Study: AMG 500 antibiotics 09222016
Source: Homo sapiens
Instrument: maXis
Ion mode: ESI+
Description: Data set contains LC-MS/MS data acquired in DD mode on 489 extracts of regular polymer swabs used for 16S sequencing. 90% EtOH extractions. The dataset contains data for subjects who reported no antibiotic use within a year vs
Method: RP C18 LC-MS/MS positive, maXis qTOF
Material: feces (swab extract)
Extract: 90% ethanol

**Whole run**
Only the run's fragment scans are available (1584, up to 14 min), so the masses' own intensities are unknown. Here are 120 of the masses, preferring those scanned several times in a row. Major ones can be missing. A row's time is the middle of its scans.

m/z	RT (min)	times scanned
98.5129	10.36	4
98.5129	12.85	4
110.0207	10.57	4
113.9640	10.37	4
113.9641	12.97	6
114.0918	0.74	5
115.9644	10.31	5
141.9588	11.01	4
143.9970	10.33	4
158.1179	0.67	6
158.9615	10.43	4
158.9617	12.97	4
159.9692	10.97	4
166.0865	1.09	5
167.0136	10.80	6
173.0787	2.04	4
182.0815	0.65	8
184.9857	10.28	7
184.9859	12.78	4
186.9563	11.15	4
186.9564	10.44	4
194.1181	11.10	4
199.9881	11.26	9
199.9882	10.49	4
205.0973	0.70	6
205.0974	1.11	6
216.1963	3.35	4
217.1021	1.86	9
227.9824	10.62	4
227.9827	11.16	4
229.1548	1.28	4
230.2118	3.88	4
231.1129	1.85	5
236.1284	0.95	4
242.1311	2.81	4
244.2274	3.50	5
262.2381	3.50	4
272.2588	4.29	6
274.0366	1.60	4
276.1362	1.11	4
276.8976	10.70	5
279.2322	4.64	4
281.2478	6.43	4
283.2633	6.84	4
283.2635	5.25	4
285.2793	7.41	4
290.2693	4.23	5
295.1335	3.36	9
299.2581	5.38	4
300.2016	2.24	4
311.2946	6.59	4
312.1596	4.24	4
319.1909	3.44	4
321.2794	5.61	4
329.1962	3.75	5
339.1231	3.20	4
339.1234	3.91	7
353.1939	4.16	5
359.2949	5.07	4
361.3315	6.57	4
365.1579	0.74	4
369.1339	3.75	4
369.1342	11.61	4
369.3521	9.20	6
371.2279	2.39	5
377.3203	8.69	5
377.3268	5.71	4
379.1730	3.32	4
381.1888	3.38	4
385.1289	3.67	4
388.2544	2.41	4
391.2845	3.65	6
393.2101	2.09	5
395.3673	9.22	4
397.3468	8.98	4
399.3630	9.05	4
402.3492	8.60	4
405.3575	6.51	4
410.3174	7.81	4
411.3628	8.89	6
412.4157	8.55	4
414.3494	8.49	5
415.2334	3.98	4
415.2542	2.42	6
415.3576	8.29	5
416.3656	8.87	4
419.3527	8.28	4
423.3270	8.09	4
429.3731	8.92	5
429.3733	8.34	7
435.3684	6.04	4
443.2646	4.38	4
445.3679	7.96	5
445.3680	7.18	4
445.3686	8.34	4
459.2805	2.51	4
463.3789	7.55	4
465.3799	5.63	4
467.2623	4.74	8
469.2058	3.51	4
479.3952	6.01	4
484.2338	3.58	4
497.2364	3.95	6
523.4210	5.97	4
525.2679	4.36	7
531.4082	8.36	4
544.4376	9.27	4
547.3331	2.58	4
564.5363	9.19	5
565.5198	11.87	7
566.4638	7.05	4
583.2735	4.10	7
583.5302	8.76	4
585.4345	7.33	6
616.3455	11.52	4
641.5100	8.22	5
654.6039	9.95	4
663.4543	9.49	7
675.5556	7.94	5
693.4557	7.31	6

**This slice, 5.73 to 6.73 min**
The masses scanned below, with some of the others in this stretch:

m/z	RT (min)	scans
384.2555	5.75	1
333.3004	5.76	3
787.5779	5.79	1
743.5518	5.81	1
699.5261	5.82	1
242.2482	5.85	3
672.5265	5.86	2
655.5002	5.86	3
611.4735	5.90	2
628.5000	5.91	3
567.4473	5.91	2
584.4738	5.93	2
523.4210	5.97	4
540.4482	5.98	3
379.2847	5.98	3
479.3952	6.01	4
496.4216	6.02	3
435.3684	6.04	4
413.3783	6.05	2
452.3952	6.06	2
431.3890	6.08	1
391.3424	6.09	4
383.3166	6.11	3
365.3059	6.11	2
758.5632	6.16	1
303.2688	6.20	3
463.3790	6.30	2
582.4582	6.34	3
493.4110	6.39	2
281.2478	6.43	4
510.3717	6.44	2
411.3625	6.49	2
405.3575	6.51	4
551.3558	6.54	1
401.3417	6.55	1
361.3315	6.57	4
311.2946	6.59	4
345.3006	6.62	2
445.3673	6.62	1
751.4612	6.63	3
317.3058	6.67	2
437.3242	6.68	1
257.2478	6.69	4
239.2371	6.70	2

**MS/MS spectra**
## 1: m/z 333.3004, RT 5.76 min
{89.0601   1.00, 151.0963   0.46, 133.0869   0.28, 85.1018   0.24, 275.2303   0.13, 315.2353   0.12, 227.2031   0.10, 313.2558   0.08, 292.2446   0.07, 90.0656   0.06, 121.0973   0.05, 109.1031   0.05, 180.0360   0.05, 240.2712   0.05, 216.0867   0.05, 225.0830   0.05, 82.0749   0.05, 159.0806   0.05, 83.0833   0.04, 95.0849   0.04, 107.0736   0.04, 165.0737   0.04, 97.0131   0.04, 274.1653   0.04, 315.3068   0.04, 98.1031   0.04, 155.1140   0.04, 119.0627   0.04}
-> Ion C19H41O4+, likely [M+H]+ of C19H40O4; structure open. Likely class: Organooxygen compounds. A better scan would help confirm this.
Assigned peaks: m/z 151.0963 C6H15O4+ | m/z 95.0849 C7H11+ | m/z 85.1018 C6H13+
Possible structures for C19H40O4 [M+H]+ (probability): 2-[2-(2-tridecoxyethoxy)ethoxy]ethanol, CCCCCCCCCCCCCOCCOCCOCCO 35% | 2-[2-(2-tridecan-6-yloxyethoxy)ethoxy]ethanol, CCCCCCCC(CCCCC)OCCOCCOCCO 3% | 2-[2-[2-(2-pentyloctoxy)ethoxy]ethoxy]ethanol, CCCCCCC(CCCCC)COCCOCCOCCO 3% | something else 59%

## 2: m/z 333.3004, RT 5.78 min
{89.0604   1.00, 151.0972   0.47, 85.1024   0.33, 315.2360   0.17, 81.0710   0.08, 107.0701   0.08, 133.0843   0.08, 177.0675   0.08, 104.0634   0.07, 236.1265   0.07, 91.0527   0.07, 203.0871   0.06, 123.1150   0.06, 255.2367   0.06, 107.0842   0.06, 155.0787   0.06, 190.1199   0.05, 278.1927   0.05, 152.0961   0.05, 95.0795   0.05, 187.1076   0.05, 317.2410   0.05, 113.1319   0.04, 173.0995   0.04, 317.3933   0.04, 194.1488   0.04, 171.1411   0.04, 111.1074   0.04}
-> Ion C19H41O4+, likely [M+H]+ of C19H40O4; structure open. Likely class: Organooxygen compounds. A better scan would help confirm this.
Assigned peaks: m/z 151.0972 C6H15O4+ | m/z 113.1319 C8H17+ | m/z 107.0701 C4H11O3+
Possible structures for C19H40O4 [M+H]+ (probability): 2-[2-(2-tridecoxyethoxy)ethoxy]ethanol, CCCCCCCCCCCCCOCCOCCOCCO 35% | 2-[2-(2-tridecan-6-yloxyethoxy)ethoxy]ethanol, CCCCCCCC(CCCCC)OCCOCCOCCO 3% | 2-[2-[2-(2-pentyloctoxy)ethoxy]ethoxy]ethanol, CCCCCCC(CCCCC)COCCOCCOCCO 3% | something else 59%

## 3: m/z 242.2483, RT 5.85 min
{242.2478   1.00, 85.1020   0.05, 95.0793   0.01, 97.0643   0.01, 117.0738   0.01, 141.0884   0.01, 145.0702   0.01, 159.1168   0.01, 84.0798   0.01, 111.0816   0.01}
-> Best ion formula, uncertain: C15H32NO+.
Assigned peaks: m/z 242.2478 C15H32NO+ (precursor) | m/z 111.0816 C7H11O+ | m/z 97.0643 C6H9O+ | m/z 85.1020 C6H13+

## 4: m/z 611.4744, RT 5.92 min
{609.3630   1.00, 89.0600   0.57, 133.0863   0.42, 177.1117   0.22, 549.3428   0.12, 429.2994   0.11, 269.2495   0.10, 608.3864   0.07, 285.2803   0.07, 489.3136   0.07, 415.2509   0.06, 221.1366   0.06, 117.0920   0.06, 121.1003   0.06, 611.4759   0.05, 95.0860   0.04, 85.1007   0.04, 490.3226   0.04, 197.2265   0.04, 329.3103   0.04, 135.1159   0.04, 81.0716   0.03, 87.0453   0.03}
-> The ion is C32H67O10+. A better scan would help confirm this.

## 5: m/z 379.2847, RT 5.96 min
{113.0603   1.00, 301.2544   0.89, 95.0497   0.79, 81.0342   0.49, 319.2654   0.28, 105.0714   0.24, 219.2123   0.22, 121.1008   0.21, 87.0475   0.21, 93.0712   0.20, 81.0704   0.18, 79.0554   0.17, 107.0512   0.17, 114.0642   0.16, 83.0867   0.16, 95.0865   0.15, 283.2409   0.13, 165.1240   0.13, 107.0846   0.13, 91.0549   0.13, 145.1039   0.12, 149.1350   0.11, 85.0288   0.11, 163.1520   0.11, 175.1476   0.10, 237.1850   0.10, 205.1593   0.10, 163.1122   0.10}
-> Ion C23H39O4+, likely [M+H]+ of C23H38O4; structure open.

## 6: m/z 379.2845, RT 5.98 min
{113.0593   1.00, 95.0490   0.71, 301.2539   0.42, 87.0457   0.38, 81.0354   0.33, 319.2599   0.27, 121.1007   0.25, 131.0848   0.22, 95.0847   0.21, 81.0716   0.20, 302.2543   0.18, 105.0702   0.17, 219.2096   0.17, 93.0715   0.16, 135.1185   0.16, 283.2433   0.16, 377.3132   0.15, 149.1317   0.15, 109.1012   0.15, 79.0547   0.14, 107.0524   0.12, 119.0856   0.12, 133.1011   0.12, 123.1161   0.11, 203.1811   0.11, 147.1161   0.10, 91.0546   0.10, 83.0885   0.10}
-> Best ion formula, uncertain: C23H39O4+. This ion alone may not settle the call.
Assigned peaks: m/z 301.2539 C21H33O+ (loss of C2H6O3) | m/z 283.2433 C21H31+ | m/z 147.1161 C11H15+ | m/z 133.1011 C10H13+ | m/z 131.0848 C10H11+ | m/z 123.1161 C9H15+ | m/z 121.1007 C9H13+ | m/z 119.0856 C9H11+ | m/z 113.0593 C6H9O2+ | m/z 109.1012 C8H13+ | m/z 105.0702 C8H9+ | m/z 95.0490 C6H7O+ | m/z 91.0546 C7H7+ | m/z 79.0547 C6H7+

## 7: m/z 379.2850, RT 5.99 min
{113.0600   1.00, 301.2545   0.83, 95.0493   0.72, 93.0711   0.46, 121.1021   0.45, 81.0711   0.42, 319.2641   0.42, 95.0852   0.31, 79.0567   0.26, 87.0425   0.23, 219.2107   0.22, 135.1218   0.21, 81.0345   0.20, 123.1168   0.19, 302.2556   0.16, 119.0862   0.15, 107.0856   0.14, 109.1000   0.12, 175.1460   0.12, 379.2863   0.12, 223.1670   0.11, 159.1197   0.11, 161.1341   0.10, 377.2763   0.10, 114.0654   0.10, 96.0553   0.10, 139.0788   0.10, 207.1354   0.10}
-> Ion C23H39O4+, likely [M+H]+ of C23H38O4; structure open.
Assigned peaks: m/z 379.2863 C23H39O4+ (precursor) | m/z 319.2641 C21H35O2+ (loss of C2H4O2) | m/z 219.2107 C16H27+ | m/z 123.1168 C9H15+ | m/z 121.1021 C9H13+ | m/z 119.0862 C9H11+ | m/z 113.0600 C6H9O2+ | m/z 107.0856 C8H11+ | m/z 95.0852 C7H11+ | m/z 95.0493 C6H7O+ | m/z 81.0345 C5H5O+
Possible structures for C23H38O4 [M+H]+ (probability): Persenone A, CCCCCC=CCC=CCCCCCC=CC(=O)CC(O)COC(C)=O 51% | something else 49%

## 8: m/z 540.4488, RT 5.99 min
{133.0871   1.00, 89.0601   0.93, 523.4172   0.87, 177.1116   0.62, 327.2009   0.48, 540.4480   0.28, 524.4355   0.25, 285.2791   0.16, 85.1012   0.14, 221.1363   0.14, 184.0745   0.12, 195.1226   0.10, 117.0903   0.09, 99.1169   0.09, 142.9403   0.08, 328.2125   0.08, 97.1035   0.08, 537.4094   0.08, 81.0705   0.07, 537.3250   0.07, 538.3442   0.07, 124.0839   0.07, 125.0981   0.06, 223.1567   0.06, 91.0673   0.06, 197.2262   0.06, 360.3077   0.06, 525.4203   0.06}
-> Best ion formula, uncertain: C28H62NO8+. This ion alone may not settle the call.
Assigned peaks: m/z 540.4480 C28H62NO8+ (precursor) | m/z 285.2791 C18H37O2+ | m/z 197.2262 C14H29+ | m/z 195.1226 C8H19O5+ | m/z 117.0903 C6H13O2+ | m/z 99.1169 C7H15+ | m/z 85.1012 C6H13+ | m/z 81.0705 C6H9+

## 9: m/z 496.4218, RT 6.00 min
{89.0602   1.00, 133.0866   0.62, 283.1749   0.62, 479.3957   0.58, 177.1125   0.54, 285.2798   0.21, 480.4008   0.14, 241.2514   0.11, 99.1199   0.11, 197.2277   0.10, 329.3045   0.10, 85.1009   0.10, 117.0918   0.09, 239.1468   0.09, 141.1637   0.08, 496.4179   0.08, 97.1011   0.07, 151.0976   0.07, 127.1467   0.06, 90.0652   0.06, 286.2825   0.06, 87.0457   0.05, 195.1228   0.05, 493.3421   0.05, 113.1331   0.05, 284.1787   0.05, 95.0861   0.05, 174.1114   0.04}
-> Tentatively 3,6,9,12,15,18-Hexaoxadotriacontan-1-ol, CCCCCCCCCCCCCCOCCOCCOCCOCCOCCOCCO or a related isomer (C26H54O7, [M+NH4]+). Likely class: Organooxygen compounds.
Assigned peaks: m/z 496.4179 C26H58NO7+ (precursor) | m/z 479.3957 C26H55O7+ (loss of NH3) | m/z 283.1749 C12H27O7+ | m/z 197.2277 C14H29+ | m/z 195.1228 C8H19O5+ | m/z 151.0976 C6H15O4+ | m/z 141.1637 C10H21+ | m/z 117.0918 C6H13O2+ | m/z 113.1331 C8H17+ | m/z 97.1011 C7H13+ | m/z 95.0861 C7H11+ | m/z 85.1009 C6H13+

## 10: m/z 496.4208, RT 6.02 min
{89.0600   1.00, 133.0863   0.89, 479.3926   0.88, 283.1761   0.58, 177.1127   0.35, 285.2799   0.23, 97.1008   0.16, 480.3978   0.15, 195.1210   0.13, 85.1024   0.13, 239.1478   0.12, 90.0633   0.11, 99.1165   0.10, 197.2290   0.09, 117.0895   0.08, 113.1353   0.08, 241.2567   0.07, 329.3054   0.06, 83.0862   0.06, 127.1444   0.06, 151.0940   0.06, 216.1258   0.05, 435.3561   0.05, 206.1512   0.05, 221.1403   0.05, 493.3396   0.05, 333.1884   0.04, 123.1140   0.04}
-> Tentatively 3,6,9,12,15,18-Hexaoxadotriacontan-1-ol, CCCCCCCCCCCCCCOCCOCCOCCOCCOCCOCCO or a related isomer (C26H54O7, [M+NH4]+). Likely class: Organooxygen compounds.
Assigned peaks: m/z 283.1761 C12H27O7+ | m/z 99.1165 C7H15+ | m/z 97.1008 C7H13+ | m/z 83.0862 C6H11+

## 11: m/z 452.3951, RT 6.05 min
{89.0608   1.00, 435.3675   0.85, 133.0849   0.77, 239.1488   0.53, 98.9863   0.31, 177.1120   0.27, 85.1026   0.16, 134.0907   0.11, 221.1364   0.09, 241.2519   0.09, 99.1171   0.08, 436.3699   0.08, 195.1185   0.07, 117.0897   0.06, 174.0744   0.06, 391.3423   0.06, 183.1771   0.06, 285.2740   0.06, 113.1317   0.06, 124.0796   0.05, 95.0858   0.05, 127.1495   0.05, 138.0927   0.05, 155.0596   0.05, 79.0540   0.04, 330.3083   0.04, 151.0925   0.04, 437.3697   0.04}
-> Ion C24H54NO6+, likely [M+NH4]+ of C24H50O6; structure open. A better scan would help confirm this.
Assigned peaks: m/z 435.3675 C24H51O6+ (loss of NH3) | m/z 391.3423 C22H47O5+ (loss of C2H7NO) | m/z 239.1488 C10H23O6+ | m/z 113.1317 C8H17+ | m/z 99.1171 C7H15+ | m/z 95.0858 C7H11+ | m/z 79.0540 C6H7+
Possible structures for C24H50O6 [M+NH4]+ (probability): CCCCCCCCCCCCCCOCCOCCOCCOCCOCCO 27% | something else 73%

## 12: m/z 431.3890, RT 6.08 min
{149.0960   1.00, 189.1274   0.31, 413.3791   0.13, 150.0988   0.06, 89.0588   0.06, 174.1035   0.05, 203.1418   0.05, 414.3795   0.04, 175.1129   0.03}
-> Tentatively alpha-Tocopherol, Cc1c(C)c2c(c(C)c1O)CCC(C)(CCCC(C)CCCC(C)CCCC(C)C)O2 or a related isomer (C29H50O2, [M+H]+). Likely class: Prenol lipids.
Assigned peaks: m/z 413.3791 C29H49O+ (loss of H2O) | m/z 189.1274 C13H17O+ | m/z 149.0960 C10H13O+
Possible structures for C29H50O2 [M+H]+ (probability): alpha-Tocopherol, Cc1c(C)c2c(c(C)c1O)CCC(C)(CCCC(C)CCCC(C)CCCC(C)C)O2 6% | Cc1cc(C)c2c(c1C)OC(C)(CCCC(C)CCCC(C)CCCC(C)C)C(O)C2 6% | Cc1cc(C)c2c(c1C)OC(C)(CCCC(C)CCCC(C)CCCC(C)CO)CC2 (in silico) 6% | Cc1c(C)c2c(c(C)c1O)CC(C)(CCCC(C)CCCC(C)CCCC(C)C)OC2 4% | something else 78%

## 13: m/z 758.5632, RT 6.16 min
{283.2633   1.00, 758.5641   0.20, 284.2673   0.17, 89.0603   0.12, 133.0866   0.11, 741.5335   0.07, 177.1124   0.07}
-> Tentatively CCCCCCCCCCCCCCCC(=O)OCCOCCOCCOCCOCCOCCOCCOCCOCCOCCOCCO or a related isomer (C38H76O13, [M+NH4]+). Likely class: Fatty Acyls.
Assigned peaks: m/z 758.5641 C38H80NO13+ (precursor) | m/z 283.2633 C18H35O2+ | m/z 177.1124 C8H17O4+ | m/z 133.0866 C6H13O3+ | m/z 89.0603 C4H9O2+
Possible structures for C38H76O13 [M+NH4]+ (probability): CCCCCCCCCCCCCCCC(=O)OCCOCCOCCOCCOCCOCCOCCOCCOCCOCCOCCO 41% | something else 59%

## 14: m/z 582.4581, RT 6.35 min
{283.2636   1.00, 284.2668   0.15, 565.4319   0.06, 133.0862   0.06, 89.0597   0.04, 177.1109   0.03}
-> Likely CCCCCCCCCCCCCCCC(=O)OCCOCCOCCOCCOCCOCCOCCO or a close isomer (C30H60O9, [M+NH4]+). Likely class: Fatty Acyls.
Assigned peaks: m/z 565.4319 C30H61O9+ (loss of NH3) | m/z 283.2636 C18H35O2+ | m/z 133.0862 C6H13O3+ | m/z 89.0597 C4H9O2+

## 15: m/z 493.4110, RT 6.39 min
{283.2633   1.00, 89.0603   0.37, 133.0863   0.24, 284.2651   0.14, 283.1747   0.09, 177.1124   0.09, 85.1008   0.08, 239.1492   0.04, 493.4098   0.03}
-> Fragments with one fitting formula: 133.0863 C6H13O3+, 89.0603 C4H9O2+. Formula candidates: C27H57O7+, score 0.11.

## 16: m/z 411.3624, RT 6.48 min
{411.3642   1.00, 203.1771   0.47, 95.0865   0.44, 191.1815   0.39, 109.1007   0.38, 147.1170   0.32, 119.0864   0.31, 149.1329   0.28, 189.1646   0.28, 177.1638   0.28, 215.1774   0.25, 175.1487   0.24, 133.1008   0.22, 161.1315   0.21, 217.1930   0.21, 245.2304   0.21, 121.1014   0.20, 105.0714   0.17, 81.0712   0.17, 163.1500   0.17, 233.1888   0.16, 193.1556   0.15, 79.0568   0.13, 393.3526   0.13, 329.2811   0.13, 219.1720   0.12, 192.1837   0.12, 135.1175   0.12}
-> The ion is C29H47O+. A better scan would help confirm this.

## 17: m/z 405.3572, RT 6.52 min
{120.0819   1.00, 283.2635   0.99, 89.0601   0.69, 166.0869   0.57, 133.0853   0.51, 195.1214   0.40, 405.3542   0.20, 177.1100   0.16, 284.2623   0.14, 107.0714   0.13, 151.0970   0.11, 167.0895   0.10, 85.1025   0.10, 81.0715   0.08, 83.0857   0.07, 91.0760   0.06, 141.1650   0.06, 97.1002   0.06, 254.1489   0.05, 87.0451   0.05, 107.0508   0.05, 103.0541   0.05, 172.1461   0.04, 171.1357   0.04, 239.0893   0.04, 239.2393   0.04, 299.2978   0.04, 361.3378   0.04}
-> Fragments with one fitting formula: 166.0869 C9H12NO2+, 151.0970 C6H15O4+, 89.0601 C4H9O2+, 83.0857 C6H11+.

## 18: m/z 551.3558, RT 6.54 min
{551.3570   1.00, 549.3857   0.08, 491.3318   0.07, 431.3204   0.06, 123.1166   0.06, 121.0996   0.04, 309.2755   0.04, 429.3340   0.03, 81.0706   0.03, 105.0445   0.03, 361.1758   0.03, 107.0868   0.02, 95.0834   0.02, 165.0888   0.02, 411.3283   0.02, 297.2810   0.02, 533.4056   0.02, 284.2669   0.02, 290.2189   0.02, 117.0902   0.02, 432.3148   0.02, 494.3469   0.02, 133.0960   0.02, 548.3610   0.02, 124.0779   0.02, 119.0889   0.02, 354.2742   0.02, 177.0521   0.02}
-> Fragments with one fitting formula: 123.1166 C9H15+, 105.0445 C6H5N2+.

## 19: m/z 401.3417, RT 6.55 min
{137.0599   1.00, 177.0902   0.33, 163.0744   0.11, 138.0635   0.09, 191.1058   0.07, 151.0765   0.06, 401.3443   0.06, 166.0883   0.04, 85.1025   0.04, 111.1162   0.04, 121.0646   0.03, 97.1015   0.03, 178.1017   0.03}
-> Best ion formula, uncertain: C27H45O2+. This ion alone may not settle the call.
Assigned peaks: m/z 401.3443 C27H45O2+ (precursor) | m/z 151.0765 C9H11O2+ | m/z 137.0599 C8H9O2+

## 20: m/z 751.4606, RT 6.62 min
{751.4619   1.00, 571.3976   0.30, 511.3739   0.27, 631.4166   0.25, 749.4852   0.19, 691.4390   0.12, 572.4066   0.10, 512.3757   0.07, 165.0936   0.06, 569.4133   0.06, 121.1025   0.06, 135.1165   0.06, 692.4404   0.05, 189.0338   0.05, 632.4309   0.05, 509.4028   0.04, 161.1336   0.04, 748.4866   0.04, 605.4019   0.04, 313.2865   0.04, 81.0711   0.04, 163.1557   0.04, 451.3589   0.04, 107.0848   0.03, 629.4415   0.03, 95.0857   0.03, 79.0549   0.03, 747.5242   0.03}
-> Losses from the precursor: C2H4O2 to 691.4390, C6H10O4 to 605.4019, C6H12O6 to 571.3976. Fragments with one fitting formula: 163.1557 C6H19N4O+, 95.0857 C7H11+.

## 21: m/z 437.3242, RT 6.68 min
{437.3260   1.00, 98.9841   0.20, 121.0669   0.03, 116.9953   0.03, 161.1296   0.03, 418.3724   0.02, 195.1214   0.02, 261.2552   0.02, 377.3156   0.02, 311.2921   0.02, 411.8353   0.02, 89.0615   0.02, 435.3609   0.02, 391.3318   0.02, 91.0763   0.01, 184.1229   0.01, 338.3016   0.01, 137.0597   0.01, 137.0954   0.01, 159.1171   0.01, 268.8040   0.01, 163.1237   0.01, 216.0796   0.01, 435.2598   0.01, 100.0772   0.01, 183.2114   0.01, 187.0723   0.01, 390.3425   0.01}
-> Fragments with one fitting formula: 163.1237 C10H15N2+, 159.1171 C12H15+.

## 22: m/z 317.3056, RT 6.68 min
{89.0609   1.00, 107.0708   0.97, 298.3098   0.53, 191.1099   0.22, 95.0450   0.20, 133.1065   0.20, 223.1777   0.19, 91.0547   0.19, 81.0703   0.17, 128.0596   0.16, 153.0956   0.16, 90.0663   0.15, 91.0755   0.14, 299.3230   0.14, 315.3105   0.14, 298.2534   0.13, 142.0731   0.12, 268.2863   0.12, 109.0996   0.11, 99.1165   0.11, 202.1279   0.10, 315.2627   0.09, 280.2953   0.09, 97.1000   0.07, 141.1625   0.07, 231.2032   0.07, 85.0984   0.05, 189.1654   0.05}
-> The ion is C19H41O3+. A better scan would help confirm this.

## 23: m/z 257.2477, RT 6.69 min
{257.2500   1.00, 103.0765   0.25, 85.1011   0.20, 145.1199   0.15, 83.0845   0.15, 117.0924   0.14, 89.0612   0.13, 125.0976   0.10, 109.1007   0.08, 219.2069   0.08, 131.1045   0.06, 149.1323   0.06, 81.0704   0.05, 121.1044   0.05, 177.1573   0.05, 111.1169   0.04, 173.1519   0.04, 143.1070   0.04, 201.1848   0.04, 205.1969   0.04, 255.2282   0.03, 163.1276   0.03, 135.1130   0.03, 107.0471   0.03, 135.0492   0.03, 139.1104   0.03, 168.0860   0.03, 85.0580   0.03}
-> Losses from the precursor: C4H8 to 201.1848. Fragments with one fitting formula: 143.1070 C8H15O2+, 111.1169 C8H15+, 85.1011 C6H13+.

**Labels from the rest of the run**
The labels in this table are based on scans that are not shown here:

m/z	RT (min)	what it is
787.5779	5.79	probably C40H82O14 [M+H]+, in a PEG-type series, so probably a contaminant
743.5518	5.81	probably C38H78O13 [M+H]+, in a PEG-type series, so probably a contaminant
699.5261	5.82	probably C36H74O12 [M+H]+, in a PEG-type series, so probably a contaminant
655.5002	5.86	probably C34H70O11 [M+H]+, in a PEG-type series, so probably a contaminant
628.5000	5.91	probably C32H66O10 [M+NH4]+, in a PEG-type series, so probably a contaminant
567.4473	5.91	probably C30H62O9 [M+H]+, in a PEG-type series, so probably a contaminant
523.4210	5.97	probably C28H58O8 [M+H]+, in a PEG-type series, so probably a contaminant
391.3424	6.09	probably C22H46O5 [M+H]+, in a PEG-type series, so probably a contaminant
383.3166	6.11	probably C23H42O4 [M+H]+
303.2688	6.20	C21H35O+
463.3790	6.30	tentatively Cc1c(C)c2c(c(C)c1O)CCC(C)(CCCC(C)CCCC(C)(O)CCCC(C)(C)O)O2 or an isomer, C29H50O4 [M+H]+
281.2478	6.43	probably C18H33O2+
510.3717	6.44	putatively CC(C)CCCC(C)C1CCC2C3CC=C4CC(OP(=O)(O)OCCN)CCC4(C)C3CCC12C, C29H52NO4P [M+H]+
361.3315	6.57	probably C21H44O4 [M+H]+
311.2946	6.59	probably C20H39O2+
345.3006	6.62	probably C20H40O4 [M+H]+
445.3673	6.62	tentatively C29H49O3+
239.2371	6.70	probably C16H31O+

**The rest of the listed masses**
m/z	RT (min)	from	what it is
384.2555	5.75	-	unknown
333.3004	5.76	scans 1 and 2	probably C19H40O4 [M+H]+, in a PEG-type series, so probably a contaminant
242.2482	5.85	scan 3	tentatively C15H32NO+
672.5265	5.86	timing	probably [M+NH4]+ of the molecule that gives 655.5002 (C34H70O11), in a PEG-type series, so probably a contaminant
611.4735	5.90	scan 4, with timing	probably [M+H]+ of the molecule that gives 628.5000 (C32H66O10), in a PEG-type series, so probably a contaminant
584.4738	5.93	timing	probably [M+NH4]+ of the molecule that gives 567.4473 (C30H62O9), in a PEG-type series, so probably a contaminant
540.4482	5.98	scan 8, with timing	probably [M+NH4]+ of the molecule that gives 523.4210 (C28H58O8), in a PEG-type series, so probably a contaminant
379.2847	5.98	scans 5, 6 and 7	probably C23H38O4 [M+H]+
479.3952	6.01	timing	probably [M+H]+ of the molecule that gives 496.4216 (tentatively 3,6,9,12,15,18-Hexaoxadotriacontan-1-ol or an isomer), usually a lab contaminant
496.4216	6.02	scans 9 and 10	tentatively 3,6,9,12,15,18-Hexaoxadotriacontan-1-ol or an isomer, C26H54O7 [M+NH4]+, usually a lab contaminant
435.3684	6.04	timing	probably [M+H]+ of the molecule that gives 452.3952 (C24H50O6), in a PEG-type series, so probably a contaminant
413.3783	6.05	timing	probably [M+H-H2O]+ of the molecule that gives 431.3890 (tentatively alpha-Tocopherol or an isomer)
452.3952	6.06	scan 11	probably C24H50O6 [M+NH4]+, in a PEG-type series, so probably a contaminant
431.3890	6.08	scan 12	tentatively alpha-Tocopherol or an isomer, C29H50O2 [M+H]+
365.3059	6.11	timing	probably [M+H-H2O]+ of the molecule that gives 383.3166 (C23H42O4)
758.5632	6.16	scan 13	tentatively CCCCCCCCCCCCCCCC(=O)OCCOCCOCCOCCOCCOCCOCCOCCOCCOCCOCCO or an isomer, C38H76O13 [M+NH4]+, usually a lab contaminant
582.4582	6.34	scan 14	likely CCCCCCCCCCCCCCCC(=O)OCCOCCOCCOCCOCCOCCOCCO or an isomer, C30H60O9 [M+NH4]+, usually a lab contaminant
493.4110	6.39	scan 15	unknown
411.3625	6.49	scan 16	probably C29H47O+
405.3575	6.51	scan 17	unknown
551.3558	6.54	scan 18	unknown
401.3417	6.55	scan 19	tentatively C27H45O2+
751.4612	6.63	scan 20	unknown
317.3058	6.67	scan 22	probably C19H41O3+
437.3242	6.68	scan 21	unknown
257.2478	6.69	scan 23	unknown

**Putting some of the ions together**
- At 5.86 min, 2 masses probably come from one molecule, C34H70O11, in a PEG-type series, so probably a contaminant: 655.5002 [M+H]+ and 672.5265 [M+NH4]+.
- At 5.91 min, 2 masses probably come from one molecule, C32H66O10, in a PEG-type series, so probably a contaminant: 628.5000 [M+NH4]+ and 611.4735 [M+H]+.
- At 5.91 min, 2 masses probably come from one molecule, C30H62O9, in a PEG-type series, so probably a contaminant: 567.4473 [M+H]+ and 584.4738 [M+NH4]+.
- At 5.97 min, 2 masses probably come from one molecule, C28H58O8, in a PEG-type series, so probably a contaminant: 523.4210 [M+H]+ and 540.4482 [M+NH4]+.
- At 6.02 min, 2 masses probably come from one molecule, tentatively 3,6,9,12,15,18-Hexaoxadotriacontan-1-ol or an isomer (C26H54O7), usually a lab contaminant: 496.4216 [M+NH4]+ and 479.3952 [M+H]+.
- At 6.06 min, 2 masses probably come from one molecule, C24H50O6, in a PEG-type series, so probably a contaminant: 452.3952 [M+NH4]+ and 435.3684 [M+H]+.
- At 6.08 min, 2 masses probably come from one molecule, tentatively alpha-Tocopherol or an isomer (C29H50O2): 431.3890 [M+H]+ and 413.3783 [M+H-H2O]+.
- At 6.11 min, 2 masses probably come from one molecule, C23H42O4: 383.3166 [M+H]+ and 365.3059 [M+H-H2O]+.